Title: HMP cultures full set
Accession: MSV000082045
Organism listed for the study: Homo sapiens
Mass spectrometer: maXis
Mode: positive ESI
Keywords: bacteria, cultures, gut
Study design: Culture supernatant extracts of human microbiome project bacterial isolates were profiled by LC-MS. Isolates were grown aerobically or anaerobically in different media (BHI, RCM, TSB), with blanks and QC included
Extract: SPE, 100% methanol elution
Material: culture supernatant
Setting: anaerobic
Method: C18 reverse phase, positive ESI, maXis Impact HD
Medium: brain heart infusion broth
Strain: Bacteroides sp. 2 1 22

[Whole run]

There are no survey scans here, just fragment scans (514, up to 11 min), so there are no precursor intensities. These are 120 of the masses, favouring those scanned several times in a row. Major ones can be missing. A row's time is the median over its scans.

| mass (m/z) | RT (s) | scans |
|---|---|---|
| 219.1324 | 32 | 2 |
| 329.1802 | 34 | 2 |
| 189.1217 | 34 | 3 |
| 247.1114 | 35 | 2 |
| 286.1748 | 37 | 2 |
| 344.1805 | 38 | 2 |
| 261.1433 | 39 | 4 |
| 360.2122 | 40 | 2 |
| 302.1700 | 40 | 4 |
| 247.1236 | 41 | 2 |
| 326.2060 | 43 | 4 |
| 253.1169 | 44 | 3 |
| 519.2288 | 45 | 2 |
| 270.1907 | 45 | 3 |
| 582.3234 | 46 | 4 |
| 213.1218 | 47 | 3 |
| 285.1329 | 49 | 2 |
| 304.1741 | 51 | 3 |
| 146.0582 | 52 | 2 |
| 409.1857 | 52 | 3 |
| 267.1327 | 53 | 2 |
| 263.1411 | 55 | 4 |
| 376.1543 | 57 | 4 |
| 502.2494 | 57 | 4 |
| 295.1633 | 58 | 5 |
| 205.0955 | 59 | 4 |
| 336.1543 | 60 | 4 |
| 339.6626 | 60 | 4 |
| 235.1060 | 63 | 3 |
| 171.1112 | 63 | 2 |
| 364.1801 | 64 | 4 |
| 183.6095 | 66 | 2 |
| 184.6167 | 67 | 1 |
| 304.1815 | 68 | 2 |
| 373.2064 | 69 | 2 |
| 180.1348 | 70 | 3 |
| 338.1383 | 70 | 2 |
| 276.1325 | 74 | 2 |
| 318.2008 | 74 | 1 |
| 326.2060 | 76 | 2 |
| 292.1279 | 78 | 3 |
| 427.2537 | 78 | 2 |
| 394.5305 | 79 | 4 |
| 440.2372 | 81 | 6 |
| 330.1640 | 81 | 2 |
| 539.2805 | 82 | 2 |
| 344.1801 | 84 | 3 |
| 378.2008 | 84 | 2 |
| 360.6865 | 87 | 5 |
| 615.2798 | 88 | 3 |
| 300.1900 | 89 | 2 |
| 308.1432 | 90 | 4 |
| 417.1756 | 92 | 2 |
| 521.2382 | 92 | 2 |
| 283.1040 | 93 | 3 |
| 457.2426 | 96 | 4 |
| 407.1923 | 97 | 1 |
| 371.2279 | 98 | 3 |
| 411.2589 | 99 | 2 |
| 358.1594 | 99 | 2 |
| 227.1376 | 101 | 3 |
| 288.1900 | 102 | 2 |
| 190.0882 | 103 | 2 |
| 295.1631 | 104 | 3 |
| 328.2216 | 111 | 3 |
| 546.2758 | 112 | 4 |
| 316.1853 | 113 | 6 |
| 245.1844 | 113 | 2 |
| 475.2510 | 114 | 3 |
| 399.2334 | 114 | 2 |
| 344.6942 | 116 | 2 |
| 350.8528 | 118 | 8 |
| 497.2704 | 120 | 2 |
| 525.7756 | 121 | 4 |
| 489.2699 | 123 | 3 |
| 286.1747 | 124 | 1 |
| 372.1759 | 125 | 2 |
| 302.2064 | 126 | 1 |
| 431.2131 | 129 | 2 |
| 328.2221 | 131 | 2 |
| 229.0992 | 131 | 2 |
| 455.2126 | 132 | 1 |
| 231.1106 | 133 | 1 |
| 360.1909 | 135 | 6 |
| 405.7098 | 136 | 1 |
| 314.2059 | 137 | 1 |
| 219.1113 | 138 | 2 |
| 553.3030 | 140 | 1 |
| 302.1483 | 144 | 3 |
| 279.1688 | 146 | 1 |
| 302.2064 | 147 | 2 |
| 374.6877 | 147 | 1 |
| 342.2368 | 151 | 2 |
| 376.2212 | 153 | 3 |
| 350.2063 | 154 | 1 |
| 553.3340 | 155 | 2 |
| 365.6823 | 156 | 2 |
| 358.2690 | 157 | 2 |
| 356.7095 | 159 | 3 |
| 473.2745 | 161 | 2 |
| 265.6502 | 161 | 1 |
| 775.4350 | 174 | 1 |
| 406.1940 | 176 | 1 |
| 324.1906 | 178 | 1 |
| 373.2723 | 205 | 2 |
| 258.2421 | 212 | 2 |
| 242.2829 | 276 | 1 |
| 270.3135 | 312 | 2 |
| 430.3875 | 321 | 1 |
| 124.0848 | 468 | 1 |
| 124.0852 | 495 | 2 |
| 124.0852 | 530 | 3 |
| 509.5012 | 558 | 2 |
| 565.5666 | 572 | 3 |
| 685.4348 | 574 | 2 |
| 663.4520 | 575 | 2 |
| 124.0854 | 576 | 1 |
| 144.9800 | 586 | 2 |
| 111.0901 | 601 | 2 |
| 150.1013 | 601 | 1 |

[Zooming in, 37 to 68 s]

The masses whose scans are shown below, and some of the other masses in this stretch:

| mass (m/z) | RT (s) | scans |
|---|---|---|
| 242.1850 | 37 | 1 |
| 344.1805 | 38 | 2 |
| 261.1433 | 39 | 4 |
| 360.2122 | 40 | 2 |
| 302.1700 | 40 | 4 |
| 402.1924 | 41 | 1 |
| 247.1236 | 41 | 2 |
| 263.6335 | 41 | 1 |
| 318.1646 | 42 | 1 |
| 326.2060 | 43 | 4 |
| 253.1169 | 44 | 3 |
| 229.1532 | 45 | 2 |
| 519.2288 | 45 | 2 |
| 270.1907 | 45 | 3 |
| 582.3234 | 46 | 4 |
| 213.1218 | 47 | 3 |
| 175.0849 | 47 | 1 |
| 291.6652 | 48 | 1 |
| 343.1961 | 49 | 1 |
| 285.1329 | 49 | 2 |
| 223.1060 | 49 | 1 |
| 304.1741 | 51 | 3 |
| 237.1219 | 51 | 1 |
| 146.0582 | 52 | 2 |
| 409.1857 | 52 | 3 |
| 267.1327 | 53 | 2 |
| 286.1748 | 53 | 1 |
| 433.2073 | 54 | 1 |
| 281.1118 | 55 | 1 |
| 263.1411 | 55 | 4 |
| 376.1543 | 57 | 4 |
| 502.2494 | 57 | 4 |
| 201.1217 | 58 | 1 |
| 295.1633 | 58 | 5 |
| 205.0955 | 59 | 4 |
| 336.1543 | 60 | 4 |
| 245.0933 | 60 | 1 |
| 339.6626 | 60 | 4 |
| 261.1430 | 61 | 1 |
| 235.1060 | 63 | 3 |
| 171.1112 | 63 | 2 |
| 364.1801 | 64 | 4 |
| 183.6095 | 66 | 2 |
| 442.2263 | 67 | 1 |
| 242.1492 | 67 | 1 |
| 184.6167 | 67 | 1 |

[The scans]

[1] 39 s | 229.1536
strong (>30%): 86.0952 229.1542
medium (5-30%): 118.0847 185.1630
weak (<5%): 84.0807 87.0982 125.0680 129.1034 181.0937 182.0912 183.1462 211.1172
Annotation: Likely formula C11H20N2O3 ([M+H]+, ion C11H21N2O3+). Confidence 0.98.
Peak assignments:
- 86.0952: C5H12N+
- 118.0847: C5H12NO2+
- 185.1630: C10H21N2O+ (CO2 lost)
- 229.1542: C11H21N2O3+ (precursor)

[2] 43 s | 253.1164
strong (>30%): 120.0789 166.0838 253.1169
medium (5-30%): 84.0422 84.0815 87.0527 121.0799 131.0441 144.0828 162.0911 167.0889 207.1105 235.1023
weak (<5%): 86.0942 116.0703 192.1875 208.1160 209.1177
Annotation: Ion formula C12H17N2O4+; adduct and structure open.

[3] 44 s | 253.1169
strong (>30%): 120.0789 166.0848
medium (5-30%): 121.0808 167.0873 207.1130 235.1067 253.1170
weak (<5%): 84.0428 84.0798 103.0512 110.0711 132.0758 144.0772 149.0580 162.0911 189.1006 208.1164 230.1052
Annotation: Level 3: C12H16N2O4 | [M+H]+ | Ser-phe or isomer | OC(=O)C(Cc1ccccc1)NC(=O)C(N)CO.
Peak assignments:
- 84.0798: C5H10N+
- 149.0580: C9H9O2+
- 162.0911: C10H12NO+ (C2H5NO3 lost)
- 166.0848: C9H12NO2+ (C3H5NO2 lost)
- 207.1130: C11H15N2O2+ (CH2O2 lost)
- 235.1067: C12H15N2O3+ (H2O lost)
- 253.1170: C12H17N2O4+ (precursor)

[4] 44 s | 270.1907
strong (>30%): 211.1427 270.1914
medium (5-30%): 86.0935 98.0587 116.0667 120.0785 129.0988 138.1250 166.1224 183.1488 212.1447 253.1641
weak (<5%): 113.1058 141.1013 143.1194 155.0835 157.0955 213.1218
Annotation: Likely formula C12H23N5O2 ([M+H]+, ion C12H24N5O2+). Confidence 0.91.
Peak assignments:
- 113.1058: C6H13N2+
- 141.1013: C7H13N2O+
- 166.1224: C10H16NO+
- 183.1488: C10H19N2O+ (C2H5N3O lost)
- 211.1427: C11H19N2O2+ (CH5N3 lost)
- 253.1641: C12H21N4O2+ (NH3 lost)
- 270.1914: C12H24N5O2+ (precursor)
Structure candidates for C12H23N5O2 [M+H]+, most likely first:
- cyclo(L-Leu-Arg), CC(C)CC1NC(=O)C(CCCNC(=N)N)NC1=O 0.44
- CCC(C)C1NC(=O)C(CCCNC(=N)N)NC1=O (in silico) 0.07
- none of these 0.49

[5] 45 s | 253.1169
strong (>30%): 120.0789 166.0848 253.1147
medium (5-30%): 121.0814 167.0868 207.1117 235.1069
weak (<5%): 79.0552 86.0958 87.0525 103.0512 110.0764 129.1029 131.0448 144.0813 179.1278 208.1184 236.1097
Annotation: [M+H]+ of C12H16N2O4. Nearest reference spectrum Ser-phe, c1ccccc1CC(NC(=O)C(N)CO)C(=O)O; the fit is partial, so an isomer is as likely. Belongs to Organic acids and derivatives / Carboxylic acids and derivatives.
Peak assignments:
- 86.0958: C5H12N+
- 129.1029: C6H13N2O+
- 131.0448: C4H7N2O3+
- 144.0813: C10H10N+
- 166.0848: C9H12NO2+ (C3H5NO2 lost)
- 207.1117: C11H15N2O2+ (CH2O2 lost)
- 235.1069: C12H15N2O3+ (H2O lost)
- 253.1147: C12H17N2O4+ (precursor)

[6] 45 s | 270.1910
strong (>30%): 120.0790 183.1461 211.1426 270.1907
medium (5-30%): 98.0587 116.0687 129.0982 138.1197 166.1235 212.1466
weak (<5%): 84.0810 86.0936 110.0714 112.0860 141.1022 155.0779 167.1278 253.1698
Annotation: Likely formula C12H23N5O2 ([M+H]+, ion C12H24N5O2+). Confidence 0.92.
Peak assignments:
- 84.0810: C5H10N+
- 141.1022: C7H13N2O+
- 166.1235: C10H16NO+
- 167.1278: C8H15N4+
- 211.1426: C11H19N2O2+ (CH5N3 lost)
- 270.1907: C12H24N5O2+ (precursor)
Structure candidates for C12H23N5O2 [M+H]+, most likely first:
- cyclo(L-Leu-Arg), CC(C)CC1NC(=O)C(CCCNC(=N)N)NC1=O 0.44
- CCC(C)C1NC(=O)C(CCCNC(=N)N)NC1=O (in silico) 0.07
- none of these 0.49

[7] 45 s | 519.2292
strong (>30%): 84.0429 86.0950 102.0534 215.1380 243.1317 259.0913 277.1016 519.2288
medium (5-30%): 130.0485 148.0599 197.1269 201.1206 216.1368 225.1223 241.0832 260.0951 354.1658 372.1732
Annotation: Likely formula C21H34N4O11 ([M+H]+, ion C21H35N4O11+). Confidence 0.97. Class: Polypeptides.
Peak assignments:
- 86.0950: C5H12N+
- 148.0599: C5H10NO4+
- 197.1269: C10H17N2O2+
- 215.1380: C10H19N2O3+
- 216.1368: C14H18NO+
- 225.1223: C11H17N2O3+
- 241.0832: C13H11N3O2+•
- 243.1317: C11H19N2O4+
- 259.0913: C10H15N2O6+
- 277.1016: C10H17N2O7+
- 354.1658: C16H24N3O6+
- 519.2288: C21H35N4O11+ (precursor)
Structure candidates for C21H34N4O11 [M+H]+, most likely first:
- CC(C)CC(NC(=O)C(N)CCC(=O)O)C(=O)NC(CCC(=O)O)C(=O)NC(CCC(=O)O)C(=O)O (in silico) 0.15
- none of these 0.85

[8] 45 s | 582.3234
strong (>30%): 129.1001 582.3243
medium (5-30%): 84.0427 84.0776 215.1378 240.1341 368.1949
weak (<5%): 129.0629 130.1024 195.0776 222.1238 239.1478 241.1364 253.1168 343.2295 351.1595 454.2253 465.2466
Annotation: Likely formula C26H43N7O8 ([M+H]+, ion C26H44N7O8+). Confidence 0.97. Class: Polypeptides.
Peak assignments:
- 215.1378: C10H19N2O3+
- 240.1341: C11H18N3O3+
- 253.1168: C12H17N2O4+
- 343.2295: C11H31N6O6+
- 351.1595: C11H23N6O7+
- 454.2253: C20H32N5O7+
- 582.3243: C26H44N7O8+ (precursor)

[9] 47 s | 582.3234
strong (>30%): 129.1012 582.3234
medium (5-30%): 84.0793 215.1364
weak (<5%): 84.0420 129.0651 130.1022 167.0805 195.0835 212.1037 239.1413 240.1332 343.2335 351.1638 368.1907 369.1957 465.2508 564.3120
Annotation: Likely formula C26H43N7O8 ([M+H]+, ion C26H44N7O8+). Confidence 0.98. Class: Polypeptides.
Peak assignments:
- 84.0793: C5H10N+
- 129.0651: C5H9N2O2+
- 129.1012: C6H13N2O+
- 240.1332: C11H18N3O3+
- 343.2335: C16H31N4O4+
- 368.1907: C16H26N5O5+
- 564.3120: C26H42N7O7+ (H2O lost)
- 582.3234: C26H44N7O8+ (precursor)

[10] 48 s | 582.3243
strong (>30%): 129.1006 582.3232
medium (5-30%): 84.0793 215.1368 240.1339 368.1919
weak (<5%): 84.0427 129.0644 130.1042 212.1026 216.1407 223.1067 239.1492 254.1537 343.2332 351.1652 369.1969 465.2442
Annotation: Likely formula C26H43N7O8 ([M+H]+, ion C26H44N7O8+). Confidence 0.98. Class: Polypeptides.
Peak assignments:
- 84.0793: C5H10N+
- 240.1339: C11H18N3O3+
- 351.1652: C16H23N4O5+
- 368.1919: C16H26N5O5+
- 582.3232: C26H44N7O8+ (precursor)

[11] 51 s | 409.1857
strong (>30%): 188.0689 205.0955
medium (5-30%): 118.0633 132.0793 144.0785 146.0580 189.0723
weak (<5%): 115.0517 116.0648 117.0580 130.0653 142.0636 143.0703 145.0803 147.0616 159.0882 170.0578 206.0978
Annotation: Ion formula C22H25N4O4+; adduct and structure open. Confidence 0.99. Class: Indoles and derivatives.
Peak assignments:
- 132.0793: C9H10N+
- 143.0703: C7H11O3+
- 205.0955: C11H13N2O2+

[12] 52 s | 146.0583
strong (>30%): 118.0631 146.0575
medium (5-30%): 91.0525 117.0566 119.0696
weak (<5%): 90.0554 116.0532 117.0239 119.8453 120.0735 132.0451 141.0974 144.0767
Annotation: Ion formula probably C7H9NNaO+. This scan alone may not settle the call. Confidence 0.81.
Peak assignments:
- 118.0631: C6H9NNa+ (CO lost)
- 146.0575: C7H9NNaO+ (precursor)
Structure candidates for C7H9NO [M+Na]+, most likely first:
- 4-(Methylamino)phenol, CNc1ccc(O)cc1 0.10
- none of these 0.90

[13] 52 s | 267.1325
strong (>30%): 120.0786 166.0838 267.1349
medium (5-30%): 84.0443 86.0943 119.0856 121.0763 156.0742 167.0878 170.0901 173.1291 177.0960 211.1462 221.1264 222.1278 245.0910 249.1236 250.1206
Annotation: Likely formula C13H18N2O4 ([M+H]+, ion C13H19N2O4+). Confidence 0.88. Class: Carboxylic acids and derivatives. This scan alone may not settle the call.
Peak assignments:
- 84.0443: C4H6NO+
- 119.0856: C9H11+
- 121.0763: C7H9N2+
- 221.1264: C12H17N2O2+ (CH2O2 lost)
- 249.1236: C13H17N2O3+ (H2O lost)
- 267.1349: C13H19N2O4+ (precursor)

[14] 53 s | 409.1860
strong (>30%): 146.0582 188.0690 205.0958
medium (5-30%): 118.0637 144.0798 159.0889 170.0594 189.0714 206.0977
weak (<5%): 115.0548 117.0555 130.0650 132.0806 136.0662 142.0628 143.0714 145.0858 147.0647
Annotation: Ion formula C22H25N4O4+; adduct and structure open. Confidence 0.99. Class: Indoles and derivatives.
Peak assignments:
- 115.0548: C9H7+
- 117.0555: C5H9O3+
- 118.0637: C8H8N+
- 144.0798: C10H10N+
- 146.0582: C7H6N4+•
- 170.0594: C11H8NO+
- 205.0958: C11H13N2O2+

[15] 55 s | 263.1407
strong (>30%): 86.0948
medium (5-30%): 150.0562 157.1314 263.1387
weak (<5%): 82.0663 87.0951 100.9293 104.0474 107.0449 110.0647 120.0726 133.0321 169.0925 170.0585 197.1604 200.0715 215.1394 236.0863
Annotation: Ion formula C11H23N2O3S+; adduct and structure open. This scan alone may not settle the call. Some main peaks are unassigned, so the spectrum may be mixed.

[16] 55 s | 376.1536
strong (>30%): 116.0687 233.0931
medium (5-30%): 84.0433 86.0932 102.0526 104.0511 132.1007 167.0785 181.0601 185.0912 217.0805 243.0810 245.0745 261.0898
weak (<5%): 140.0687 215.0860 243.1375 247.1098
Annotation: Likely formula C15H25N3O6S ([M+H]+, ion C15H26N3O6S+). Confidence 0.97. Class: Carboxylic acids and derivatives.
Peak assignments:
- 84.0433: C4H6NO+
- 132.1007: C6H14NO2+
- 181.0601: C8H9N2O3+
- 185.0912: C8H13N2O3+
- 217.0805: C8H13N2O5+
- 261.0898: C10H17N2O4S+
Structure candidates for C15H25N3O6S [M+H]+, most likely first:
- Glu-Met-Pro, CSCCC(NC(=O)C(N)CCC(=O)O)C(=O)N1CCCC1C(=O)O 0.48
- none of these 0.52

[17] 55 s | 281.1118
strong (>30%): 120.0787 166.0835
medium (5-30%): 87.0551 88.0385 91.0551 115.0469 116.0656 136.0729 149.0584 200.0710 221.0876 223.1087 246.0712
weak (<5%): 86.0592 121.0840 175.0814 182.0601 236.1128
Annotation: Tentative: Asp-Phe (C13H16N2O5, [M+H]+), c1(CC(NC(=O)C(N)CC(=O)O)C(=O)O)ccccc1, or a close isomer. Compound class: Carboxylic acids and derivatives.
Peak assignments:
- 88.0385: C3H6NO2+
- 91.0551: C7H7+
- 149.0584: C9H9O2+
- 182.0601: C12H8NO+
- 200.0710: C12H10NO2+

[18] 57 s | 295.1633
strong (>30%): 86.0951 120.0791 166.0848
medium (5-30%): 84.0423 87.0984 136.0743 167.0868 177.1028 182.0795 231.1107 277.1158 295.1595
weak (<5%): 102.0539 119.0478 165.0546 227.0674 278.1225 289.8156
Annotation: [M+H]+ of C15H22N2O4; a weak lead is H-Leu-Tyr-OH, CC(C)CC(N)C(=O)NC(Cc1ccc(O)cc1)C(=O)O or something close to it. Confidence 0.54. Class: Carboxylic acids and derivatives.
Peak assignments:
- 86.0951: C5H12N+
- 102.0539: C4H8NO2+
- 136.0743: C8H10NO+
- 165.0546: C9H9O3+
- 166.0848: C9H12NO2+
- 177.1028: C10H13N2O+
- 182.0795: C9H12NO3+
- 231.1107: C13H15N2O2+

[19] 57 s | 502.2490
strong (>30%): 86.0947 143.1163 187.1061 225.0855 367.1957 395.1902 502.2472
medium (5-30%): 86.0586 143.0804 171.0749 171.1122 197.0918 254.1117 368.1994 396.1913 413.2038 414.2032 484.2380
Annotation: Ion formula probably C21H36N5O9+. Confidence 0.53.
Peak assignments:
- 143.0804: C6H11N2O2+
- 171.0749: C7H11N2O3+
- 171.1122: C8H15N2O2+
- 187.1061: C8H15N2O3+
- 197.0918: C9H13N2O3+
- 225.0855: C10H13N2O4+
- 254.1117: C11H16N3O4+
- 395.1902: C18H27N4O6+
- 413.2038: C18H29N4O7+ (C3H7NO2 lost)
- 484.2380: C21H34N5O8+ (H2O lost)
- 502.2472: C21H36N5O9+ (precursor)

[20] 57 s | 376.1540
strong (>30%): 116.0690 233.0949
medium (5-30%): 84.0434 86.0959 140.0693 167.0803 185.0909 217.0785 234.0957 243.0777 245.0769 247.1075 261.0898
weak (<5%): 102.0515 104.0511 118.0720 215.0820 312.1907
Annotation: Likely formula C15H25N3O6S ([M+H]+, ion C15H26N3O6S+). Confidence 0.97.
Peak assignments:
- 84.0434: C4H6NO+
- 86.0959: C5H12N+
- 116.0690: C5H10NO2+
- 140.0693: C7H10NO2+
- 167.0803: C8H11N2O2+
- 185.0909: C8H13N2O3+
- 215.0820: C12H11N2O2+
- 217.0785: C12H13N2S+
- 233.0949: C9H17N2O3S+
- 243.0777: C10H15N2O3S+
- 245.0769: C9H13N2O6+
- 247.1075: C13H15N2O3+
- 261.0898: C10H17N2O4S+
- 312.1907: C15H26N3O4+ (O2S lost)
Structure candidates for C15H25N3O6S [M+H]+, most likely first:
- Glu-Met-Pro, CSCCC(NC(=O)C(N)CCC(=O)O)C(=O)N1CCCC1C(=O)O 0.48
- none of these 0.52

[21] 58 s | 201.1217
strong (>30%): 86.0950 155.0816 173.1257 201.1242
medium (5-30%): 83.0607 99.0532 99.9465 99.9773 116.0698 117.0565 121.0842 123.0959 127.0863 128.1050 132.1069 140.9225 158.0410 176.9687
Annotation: Likely formula C9H16N2O3 ([M+H]+, ion C9H17N2O3+). Confidence 0.89. Class: Carboxylic acids and derivatives. This scan alone may not settle the call.
Peak assignments:
- 83.0607: C4H7N2+
- 86.0950: C5H12N+
- 116.0698: C5H10NO2+ (C4H7NO lost)
- 117.0565: C8H7N+•
- 127.0863: C6H11N2O+ (C3H6O2 lost)
- 155.0816: C7H11N2O2+ (C2H6O lost)
- 201.1242: C9H17N2O3+ (precursor)
Structure candidates for C9H16N2O3 [M+H]+, most likely first:
- CC(C)CC1N=C(O)C(CO)N=C1O 0.26
- Cyclo-(Ile-Ser), CCC(C)C1NC(=O)C(CO)NC1=O 0.12
- 1,3-diethyl-6-(hydroxymethyl)piperazine-2,5-dione, CCC1NC(=O)C(CO)N(CC)C1=O 0.05
- none of these 0.57

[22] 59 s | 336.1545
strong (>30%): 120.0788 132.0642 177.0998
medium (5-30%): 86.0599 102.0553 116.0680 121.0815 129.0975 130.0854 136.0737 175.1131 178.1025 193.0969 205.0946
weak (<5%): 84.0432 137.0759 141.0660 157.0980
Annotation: Likely formula C16H21N3O5 ([M+H]+, ion C16H22N3O5+). Confidence 0.94.
Peak assignments:
- 84.0432: C4H6NO+
- 86.0599: C4H8NO+
- 102.0553: C4H8NO2+
- 130.0854: C6H12NO2+
- 132.0642: C5H10NO3+
- 141.0660: C6H9N2O2+
- 193.0969: C10H13N2O2+
Structure candidates for C16H21N3O5 [M+H]+, most likely first:
- NC(Cc1ccccc1)C(=O)NCC(=O)N1CC(O)CC1C(=O)O (in silico) 0.15
- NCC(=O)NC(Cc1ccccc1)C(=O)N1CC(O)CC1C(=O)O (in silico) 0.03
- none of these 0.82

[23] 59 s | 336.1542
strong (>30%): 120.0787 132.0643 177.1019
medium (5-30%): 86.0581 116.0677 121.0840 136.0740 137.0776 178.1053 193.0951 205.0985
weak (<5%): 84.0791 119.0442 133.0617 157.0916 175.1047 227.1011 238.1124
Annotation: Likely formula C16H21N3O5 ([M+H]+, ion C16H22N3O5+). Confidence 0.95. Class: Carboxylic acids and derivatives.
Peak assignments:
- 132.0643: C5H10NO3+
- 177.1019: C10H13N2O+
- 193.0951: C10H13N2O2+
Structure candidates for C16H21N3O5 [M+H]+, most likely first:
- NC(Cc1ccccc1)C(=O)NCC(=O)N1CC(O)CC1C(=O)O (in silico) 0.15
- NCC(=O)NC(Cc1ccccc1)C(=O)N1CC(O)CC1C(=O)O (in silico) 0.03
- none of these 0.82

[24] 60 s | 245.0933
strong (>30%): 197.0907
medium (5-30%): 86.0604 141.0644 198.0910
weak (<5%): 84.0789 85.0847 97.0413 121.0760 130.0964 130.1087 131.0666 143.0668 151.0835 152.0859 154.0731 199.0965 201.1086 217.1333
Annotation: Likely formula C10H16N2O3S ([M+H]+, ion C10H17N2O3S+). This scan alone may not settle the call. Confidence 0.77.
Peak assignments:
- 86.0604: C4H8NO+
- 141.0644: C6H9N2O2+
- 197.0907: C9H13N2O3+ (CH4S lost)
Structure candidates for C10H16N2O3S [M+H]+, most likely first:
- CSCCC1NC(=O)C2CC(O)CN2C1=O 0.31
- CSCCC1N=C(O)C2CCC(O)N2C1=O (in silico) 0.05
- none of these 0.64

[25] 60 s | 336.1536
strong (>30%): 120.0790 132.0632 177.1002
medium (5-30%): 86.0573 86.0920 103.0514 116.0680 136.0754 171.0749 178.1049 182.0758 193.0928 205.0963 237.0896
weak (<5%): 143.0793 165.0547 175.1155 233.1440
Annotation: Ion formula C16H22N3O5+; adduct and structure open. This scan alone may not settle the call.

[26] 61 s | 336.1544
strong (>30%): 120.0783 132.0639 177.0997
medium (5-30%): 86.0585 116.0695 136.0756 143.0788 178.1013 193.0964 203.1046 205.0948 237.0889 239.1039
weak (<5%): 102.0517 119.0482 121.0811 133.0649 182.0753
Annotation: Likely formula C16H21N3O5 ([M+H]+, ion C16H22N3O5+). Confidence 0.95. Class: Carboxylic acids and derivatives.
Peak assignments:
- 116.0695: C5H10NO2+
- 119.0482: C8H7O+
- 132.0639: C5H10NO3+
- 136.0756: C8H10NO+
- 182.0753: C4H12N3O5+
- 193.0964: C10H13N2O2+
Structure candidates for C16H21N3O5 [M+H]+, most likely first:
- NC(Cc1ccccc1)C(=O)NCC(=O)N1CC(O)CC1C(=O)O (in silico) 0.15
- NCC(=O)NC(Cc1ccccc1)C(=O)N1CC(O)CC1C(=O)O (in silico) 0.03
- none of these 0.82

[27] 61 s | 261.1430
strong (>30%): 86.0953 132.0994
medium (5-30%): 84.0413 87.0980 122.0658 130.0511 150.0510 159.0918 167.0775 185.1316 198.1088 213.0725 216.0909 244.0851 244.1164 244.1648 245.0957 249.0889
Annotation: Ion formula probably C11H21N2O5+.

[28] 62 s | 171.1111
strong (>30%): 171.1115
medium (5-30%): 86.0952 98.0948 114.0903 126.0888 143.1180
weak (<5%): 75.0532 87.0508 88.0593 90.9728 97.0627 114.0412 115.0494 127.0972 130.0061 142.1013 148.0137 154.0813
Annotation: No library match. Formula: undetermined. Mass differences fit CH3NO to 126.0888, C4H8 to 115.0494. Low-mass fragments fit 115.0494 C4H7N2O2+, 86.0952 C5H12N+. Commonly read as 86.0952 (leucine or isoleucine immonium), though other structures fit.

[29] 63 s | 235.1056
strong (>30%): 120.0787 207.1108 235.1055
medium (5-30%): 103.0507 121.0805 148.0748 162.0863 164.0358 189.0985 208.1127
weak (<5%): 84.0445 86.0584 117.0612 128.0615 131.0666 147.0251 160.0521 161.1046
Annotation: Ion formula probably C10H16N2NaO3+. Confidence 0.66.
Peak assignments:
- 84.0445: C4H6NO+
- 148.0748: C9H10NO+
- 161.1046: C8H14N2Na+ (C2H2O3 lost)
- 189.0985: C9H14N2NaO+ (CH2O2 lost)
- 207.1108: C9H16N2NaO2+ (CO lost)
- 235.1055: C10H16N2NaO3+ (precursor)

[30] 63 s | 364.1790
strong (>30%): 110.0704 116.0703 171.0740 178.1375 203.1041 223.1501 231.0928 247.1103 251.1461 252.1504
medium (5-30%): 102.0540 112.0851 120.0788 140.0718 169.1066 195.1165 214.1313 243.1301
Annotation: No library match. Formula: undetermined. Low-mass fragments fit 116.0703 C5H10NO2+, 102.0540 C4H8NO2+.

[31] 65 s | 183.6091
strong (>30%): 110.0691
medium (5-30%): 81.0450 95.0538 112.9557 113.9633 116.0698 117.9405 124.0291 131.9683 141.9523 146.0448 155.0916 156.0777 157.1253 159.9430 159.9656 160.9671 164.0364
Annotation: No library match. Formula: undetermined.

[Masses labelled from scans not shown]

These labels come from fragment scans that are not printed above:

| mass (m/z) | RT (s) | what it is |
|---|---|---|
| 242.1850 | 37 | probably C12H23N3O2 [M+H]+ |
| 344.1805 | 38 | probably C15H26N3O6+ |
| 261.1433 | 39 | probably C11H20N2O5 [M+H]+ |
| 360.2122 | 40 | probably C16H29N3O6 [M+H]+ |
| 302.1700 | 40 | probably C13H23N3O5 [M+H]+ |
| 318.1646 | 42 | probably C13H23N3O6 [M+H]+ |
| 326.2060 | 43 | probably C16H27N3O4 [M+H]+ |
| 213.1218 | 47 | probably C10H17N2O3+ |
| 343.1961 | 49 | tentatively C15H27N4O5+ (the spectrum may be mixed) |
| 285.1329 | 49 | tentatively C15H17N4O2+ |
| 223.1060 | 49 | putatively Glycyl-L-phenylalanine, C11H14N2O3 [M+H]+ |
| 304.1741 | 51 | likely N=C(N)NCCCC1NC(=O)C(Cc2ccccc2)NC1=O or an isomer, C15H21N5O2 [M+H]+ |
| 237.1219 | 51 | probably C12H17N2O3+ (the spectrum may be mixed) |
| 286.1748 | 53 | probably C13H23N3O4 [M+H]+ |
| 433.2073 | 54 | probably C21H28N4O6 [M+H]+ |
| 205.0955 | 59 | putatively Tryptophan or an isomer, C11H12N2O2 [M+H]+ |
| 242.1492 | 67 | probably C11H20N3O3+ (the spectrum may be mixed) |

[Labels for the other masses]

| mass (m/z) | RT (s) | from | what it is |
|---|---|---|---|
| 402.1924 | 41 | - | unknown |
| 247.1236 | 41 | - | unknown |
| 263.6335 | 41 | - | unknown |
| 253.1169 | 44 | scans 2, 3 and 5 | tentatively Ser-phe or an isomer, C12H16N2O4 [M+H]+ |
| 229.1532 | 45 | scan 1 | probably C11H20N2O3 [M+H]+ |
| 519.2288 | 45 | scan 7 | probably C21H34N4O11 [M+H]+ |
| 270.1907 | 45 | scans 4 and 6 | probably C12H23N5O2 [M+H]+ |
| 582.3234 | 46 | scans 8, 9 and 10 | probably C26H43N7O8 [M+H]+ |
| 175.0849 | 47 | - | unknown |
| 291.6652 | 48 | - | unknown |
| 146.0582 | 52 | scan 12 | tentatively C7H9NNaO+ |
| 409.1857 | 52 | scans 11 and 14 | C22H25N4O4+ |
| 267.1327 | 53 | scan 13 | probably C13H18N2O4 [M+H]+ |
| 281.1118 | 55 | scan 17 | tentatively Asp-Phe or an isomer, C13H16N2O5 [M+H]+ |
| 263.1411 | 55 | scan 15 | probably C11H23N2O3S+ (the spectrum may be mixed) |
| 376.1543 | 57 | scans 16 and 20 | probably C15H25N3O6S [M+H]+ |
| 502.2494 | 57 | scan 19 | tentatively C21H36N5O9+ |
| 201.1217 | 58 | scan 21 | probably C9H16N2O3 [M+H]+ |
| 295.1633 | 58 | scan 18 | tentatively H-Leu-Tyr-OH or an isomer, C15H22N2O4 [M+H]+ |
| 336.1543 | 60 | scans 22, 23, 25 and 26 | probably C16H21N3O5 [M+H]+ |
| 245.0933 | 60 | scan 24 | probably C10H16N2O3S [M+H]+ |
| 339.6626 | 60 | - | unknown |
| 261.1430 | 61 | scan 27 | tentatively C11H21N2O5+ |
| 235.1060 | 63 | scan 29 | tentatively C10H16N2NaO3+ |
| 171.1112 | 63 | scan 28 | unknown |
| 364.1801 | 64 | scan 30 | unknown |
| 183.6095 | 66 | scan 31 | unknown |
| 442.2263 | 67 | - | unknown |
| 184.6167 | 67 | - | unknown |